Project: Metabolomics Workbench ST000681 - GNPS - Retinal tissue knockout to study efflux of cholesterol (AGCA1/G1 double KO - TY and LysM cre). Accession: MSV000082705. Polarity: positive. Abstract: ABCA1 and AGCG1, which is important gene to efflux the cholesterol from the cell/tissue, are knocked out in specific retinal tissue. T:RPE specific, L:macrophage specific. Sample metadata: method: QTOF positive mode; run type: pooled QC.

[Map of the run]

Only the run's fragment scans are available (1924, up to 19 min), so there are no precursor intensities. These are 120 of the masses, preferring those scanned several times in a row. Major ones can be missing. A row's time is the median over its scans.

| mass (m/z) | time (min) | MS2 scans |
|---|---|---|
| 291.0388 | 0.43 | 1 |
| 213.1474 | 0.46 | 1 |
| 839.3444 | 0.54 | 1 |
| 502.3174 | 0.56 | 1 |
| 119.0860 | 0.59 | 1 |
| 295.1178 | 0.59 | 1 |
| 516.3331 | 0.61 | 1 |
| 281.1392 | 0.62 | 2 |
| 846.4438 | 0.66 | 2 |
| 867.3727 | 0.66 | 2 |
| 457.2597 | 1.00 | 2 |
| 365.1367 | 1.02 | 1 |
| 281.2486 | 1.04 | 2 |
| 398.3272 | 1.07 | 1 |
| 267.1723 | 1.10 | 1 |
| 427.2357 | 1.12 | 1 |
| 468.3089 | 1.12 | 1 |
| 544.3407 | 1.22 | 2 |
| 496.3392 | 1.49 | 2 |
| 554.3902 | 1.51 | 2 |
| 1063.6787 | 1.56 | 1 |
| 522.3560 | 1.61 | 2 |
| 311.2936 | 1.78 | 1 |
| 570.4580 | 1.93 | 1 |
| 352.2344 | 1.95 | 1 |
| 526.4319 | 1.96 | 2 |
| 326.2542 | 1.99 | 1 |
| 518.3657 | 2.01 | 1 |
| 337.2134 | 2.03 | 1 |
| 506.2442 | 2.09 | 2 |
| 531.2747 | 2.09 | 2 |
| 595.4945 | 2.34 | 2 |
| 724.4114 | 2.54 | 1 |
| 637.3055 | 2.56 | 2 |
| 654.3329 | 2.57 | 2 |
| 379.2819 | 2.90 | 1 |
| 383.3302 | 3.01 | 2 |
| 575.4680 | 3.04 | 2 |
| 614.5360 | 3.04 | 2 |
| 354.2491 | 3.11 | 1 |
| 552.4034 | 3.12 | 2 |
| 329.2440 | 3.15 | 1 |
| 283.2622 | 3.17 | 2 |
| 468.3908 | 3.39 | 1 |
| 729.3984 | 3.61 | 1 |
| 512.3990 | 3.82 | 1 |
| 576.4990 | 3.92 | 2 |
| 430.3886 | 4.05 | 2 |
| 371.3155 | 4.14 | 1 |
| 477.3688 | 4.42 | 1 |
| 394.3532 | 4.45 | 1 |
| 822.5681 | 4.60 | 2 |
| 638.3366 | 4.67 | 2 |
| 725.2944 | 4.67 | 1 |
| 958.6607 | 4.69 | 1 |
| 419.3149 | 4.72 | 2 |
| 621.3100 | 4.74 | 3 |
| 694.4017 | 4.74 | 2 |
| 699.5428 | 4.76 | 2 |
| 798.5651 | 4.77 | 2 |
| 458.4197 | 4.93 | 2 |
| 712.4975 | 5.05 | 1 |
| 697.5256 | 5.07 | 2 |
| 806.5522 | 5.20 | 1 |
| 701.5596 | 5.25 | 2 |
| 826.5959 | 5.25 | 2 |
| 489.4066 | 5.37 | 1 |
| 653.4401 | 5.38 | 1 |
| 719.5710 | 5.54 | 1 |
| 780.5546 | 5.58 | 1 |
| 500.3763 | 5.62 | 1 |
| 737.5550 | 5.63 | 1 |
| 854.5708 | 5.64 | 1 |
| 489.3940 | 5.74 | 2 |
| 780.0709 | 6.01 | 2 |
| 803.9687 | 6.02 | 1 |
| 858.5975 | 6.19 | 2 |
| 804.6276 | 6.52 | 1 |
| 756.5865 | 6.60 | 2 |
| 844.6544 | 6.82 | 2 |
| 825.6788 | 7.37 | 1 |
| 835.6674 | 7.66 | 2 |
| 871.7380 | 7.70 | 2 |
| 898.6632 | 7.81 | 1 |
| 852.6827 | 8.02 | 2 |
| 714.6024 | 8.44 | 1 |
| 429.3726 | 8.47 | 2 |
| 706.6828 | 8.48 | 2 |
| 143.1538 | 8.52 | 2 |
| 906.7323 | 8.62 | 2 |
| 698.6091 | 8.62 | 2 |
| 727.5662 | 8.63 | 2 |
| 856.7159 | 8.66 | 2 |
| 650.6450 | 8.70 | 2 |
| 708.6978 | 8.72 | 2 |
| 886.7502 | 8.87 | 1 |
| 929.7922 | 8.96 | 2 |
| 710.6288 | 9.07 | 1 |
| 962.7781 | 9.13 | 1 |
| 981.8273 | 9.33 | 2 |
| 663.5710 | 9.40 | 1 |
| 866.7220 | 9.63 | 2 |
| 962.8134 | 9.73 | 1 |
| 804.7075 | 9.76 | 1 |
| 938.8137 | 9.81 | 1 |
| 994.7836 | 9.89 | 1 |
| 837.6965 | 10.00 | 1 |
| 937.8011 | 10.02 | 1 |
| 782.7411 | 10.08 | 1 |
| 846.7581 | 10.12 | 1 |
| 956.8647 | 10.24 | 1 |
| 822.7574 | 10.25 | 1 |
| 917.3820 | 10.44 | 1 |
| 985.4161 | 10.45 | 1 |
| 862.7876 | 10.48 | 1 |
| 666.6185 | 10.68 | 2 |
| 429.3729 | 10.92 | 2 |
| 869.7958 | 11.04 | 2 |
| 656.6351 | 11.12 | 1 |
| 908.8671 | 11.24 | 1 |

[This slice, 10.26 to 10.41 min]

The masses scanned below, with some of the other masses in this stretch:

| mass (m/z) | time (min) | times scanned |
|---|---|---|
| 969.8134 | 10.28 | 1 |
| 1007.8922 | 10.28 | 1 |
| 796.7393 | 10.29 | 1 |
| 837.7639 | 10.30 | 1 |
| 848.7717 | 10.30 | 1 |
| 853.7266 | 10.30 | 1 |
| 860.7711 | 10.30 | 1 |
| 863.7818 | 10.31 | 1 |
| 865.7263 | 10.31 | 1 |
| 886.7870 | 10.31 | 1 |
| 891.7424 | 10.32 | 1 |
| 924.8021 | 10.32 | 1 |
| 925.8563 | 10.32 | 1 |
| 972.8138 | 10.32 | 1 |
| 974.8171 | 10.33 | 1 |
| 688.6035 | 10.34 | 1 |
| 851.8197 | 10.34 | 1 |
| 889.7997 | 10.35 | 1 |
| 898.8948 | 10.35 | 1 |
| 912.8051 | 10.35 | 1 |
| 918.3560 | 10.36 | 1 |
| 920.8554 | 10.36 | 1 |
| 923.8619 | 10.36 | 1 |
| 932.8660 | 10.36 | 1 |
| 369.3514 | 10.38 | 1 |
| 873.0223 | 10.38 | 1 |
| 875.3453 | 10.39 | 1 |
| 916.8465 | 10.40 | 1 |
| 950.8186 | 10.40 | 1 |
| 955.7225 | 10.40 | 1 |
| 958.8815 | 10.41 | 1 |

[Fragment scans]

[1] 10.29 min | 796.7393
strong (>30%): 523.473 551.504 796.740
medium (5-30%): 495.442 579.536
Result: Lipid: TG 46:0 (C49H94O6, [M+NH4]+).

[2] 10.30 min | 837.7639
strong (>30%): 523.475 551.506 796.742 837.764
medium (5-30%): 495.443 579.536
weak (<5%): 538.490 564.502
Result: Tentative composition C51H101N2O6+. Another ion of the same compound would help confirm this.

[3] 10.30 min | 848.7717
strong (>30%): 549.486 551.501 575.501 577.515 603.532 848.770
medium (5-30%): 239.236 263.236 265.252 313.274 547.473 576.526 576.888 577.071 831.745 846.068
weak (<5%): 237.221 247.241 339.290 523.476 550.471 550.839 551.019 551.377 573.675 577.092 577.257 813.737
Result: [M+NH4]+ of TG 50:2, C53H98O6 (rule-based lipid annotation).

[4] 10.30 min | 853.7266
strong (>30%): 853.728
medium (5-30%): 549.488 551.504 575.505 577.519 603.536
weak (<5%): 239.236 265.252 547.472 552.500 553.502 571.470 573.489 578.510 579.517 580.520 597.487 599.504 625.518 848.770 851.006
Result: Appears at about the same time as scan 3, and the two masses fit one molecule, C53H98O6, as [M+NH4]+ there and [M+Na]+ here. The ion is then C53H98NaO6+.

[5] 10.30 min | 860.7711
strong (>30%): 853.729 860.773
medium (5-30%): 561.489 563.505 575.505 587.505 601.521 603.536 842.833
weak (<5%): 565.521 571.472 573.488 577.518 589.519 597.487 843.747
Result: The ion is C54H102NO6+.

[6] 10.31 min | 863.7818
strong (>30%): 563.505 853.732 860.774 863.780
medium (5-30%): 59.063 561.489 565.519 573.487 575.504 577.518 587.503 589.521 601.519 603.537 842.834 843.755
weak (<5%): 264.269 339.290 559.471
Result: The ion is C53H103N2O6+. Another ion of the same compound would help confirm this.

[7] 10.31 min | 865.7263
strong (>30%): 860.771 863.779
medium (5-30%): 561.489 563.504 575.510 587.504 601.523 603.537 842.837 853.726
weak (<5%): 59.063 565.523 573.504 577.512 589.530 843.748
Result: The ion is C54H98NaO6+. Another ion of the same compound would help confirm this. Much of the strong signal is not assigned to this ion.

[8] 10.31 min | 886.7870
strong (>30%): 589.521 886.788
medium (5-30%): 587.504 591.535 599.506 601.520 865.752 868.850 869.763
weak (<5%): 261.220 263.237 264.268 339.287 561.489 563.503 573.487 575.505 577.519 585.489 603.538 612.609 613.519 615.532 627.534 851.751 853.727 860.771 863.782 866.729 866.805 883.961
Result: Assigned ions: 599.506 C39H67O4+, 589.521 C38H69O4+, 587.504 C38H67O4+. Lipid: TG 53:4 (C56H100O6, [M+NH4]+).

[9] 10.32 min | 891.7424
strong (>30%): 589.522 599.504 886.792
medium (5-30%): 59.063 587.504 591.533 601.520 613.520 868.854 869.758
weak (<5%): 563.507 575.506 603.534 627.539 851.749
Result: Elutes with scan 8, and together they fit one molecule, C56H100O6, as [M+NH4]+ there and [M+Na]+ here. So this ion is probably C56H100NaO6+.

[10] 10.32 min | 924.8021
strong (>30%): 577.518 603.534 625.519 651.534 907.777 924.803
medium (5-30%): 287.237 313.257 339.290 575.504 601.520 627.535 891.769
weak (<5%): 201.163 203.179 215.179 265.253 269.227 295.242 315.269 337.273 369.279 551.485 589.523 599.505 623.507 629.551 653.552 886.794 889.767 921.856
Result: Level 3: TG 56:6 | C59H102O6 | [M+NH4]+. Sum composition; the individual chains are not resolved.

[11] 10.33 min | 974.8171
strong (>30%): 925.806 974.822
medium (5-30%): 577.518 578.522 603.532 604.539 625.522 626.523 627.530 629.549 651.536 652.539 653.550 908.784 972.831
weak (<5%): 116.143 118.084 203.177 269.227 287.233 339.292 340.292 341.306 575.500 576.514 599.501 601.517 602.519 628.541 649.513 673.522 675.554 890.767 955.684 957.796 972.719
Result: Tentative composition C63H108NO6+.

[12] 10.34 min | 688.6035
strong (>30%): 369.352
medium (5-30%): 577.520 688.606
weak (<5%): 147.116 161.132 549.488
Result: The ion is C47H78NO2+. Likely class: Steroids and steroid derivatives.

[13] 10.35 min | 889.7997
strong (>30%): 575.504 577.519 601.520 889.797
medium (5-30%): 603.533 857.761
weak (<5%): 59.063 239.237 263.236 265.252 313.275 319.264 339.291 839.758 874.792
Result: The ion is C55H105N2O6+. Another ion of the same compound would help confirm this.

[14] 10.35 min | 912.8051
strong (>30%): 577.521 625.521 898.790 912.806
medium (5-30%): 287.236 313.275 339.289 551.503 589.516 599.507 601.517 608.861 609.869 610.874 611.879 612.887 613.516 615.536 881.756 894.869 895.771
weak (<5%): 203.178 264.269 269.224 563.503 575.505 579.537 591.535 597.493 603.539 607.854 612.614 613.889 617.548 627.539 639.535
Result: The ion is C58H106NO6+. Likely class: Glycerolipids.

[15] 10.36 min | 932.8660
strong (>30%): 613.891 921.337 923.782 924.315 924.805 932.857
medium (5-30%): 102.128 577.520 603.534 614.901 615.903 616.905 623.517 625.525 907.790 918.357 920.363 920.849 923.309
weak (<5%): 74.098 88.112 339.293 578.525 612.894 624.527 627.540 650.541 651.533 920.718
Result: Tentative composition C59H114NO6+. Much of the strong signal is not assigned to this ion.

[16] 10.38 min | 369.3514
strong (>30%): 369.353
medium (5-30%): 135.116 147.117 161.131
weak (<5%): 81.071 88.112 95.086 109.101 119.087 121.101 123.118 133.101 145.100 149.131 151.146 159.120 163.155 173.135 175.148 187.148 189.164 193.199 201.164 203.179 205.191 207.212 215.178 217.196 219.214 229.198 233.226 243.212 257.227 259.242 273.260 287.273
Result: The ion is C27H45+.

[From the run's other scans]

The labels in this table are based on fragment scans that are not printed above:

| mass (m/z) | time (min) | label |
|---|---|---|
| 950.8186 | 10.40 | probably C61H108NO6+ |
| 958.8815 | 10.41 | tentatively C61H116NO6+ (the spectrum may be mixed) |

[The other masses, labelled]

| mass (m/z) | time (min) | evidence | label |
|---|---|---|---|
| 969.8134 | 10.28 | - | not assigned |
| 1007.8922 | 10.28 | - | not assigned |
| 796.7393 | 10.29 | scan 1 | TG 46:0, C49H94O6 [M+NH4]+ |
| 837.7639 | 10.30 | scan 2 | tentatively C51H101N2O6+ |
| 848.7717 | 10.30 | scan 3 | TG 50:2, C53H98O6 [M+NH4]+ |
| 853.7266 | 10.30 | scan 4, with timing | probably [M+Na]+ of the molecule that gives 848.7717 (TG 50:2) |
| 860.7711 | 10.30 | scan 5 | probably C54H102NO6+ |
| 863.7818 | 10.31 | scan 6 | probably C53H103N2O6+ |
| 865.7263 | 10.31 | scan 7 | probably C54H98NaO6+ (the spectrum may be mixed) |
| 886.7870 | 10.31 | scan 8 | TG 53:4, C56H100O6 [M+NH4]+ |
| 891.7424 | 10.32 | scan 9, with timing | probably [M+Na]+ of the molecule that gives 886.7870 (TG 53:4) |
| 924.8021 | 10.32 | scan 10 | TG 56:6, C59H102O6 [M+NH4]+ |
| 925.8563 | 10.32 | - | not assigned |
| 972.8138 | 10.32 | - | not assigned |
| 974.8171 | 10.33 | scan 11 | tentatively C63H108NO6+ |
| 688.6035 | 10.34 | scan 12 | C47H78NO2+ |
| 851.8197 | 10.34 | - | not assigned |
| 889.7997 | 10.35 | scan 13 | probably C55H105N2O6+ |
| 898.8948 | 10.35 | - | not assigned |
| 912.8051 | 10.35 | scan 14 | C58H106NO6+ |
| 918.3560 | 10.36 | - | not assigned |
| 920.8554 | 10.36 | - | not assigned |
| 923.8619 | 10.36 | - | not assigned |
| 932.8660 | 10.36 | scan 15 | tentatively C59H114NO6+ (the spectrum may be mixed) |
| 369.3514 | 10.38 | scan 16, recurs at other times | C27H45+ (perhaps background, or a peak's tail) |
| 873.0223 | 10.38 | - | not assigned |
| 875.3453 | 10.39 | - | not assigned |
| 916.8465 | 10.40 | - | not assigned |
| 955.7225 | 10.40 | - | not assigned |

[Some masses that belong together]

- At 10.30 min, 2 masses probably come from one molecule, TG 50:2 (C53H98O6): 848.7717 [M+NH4]+ and 853.7266 [M+Na]+.
- At 10.31 min, 2 masses probably come from one molecule, TG 53:4 (C56H100O6): 886.7870 [M+NH4]+ and 891.7424 [M+Na]+.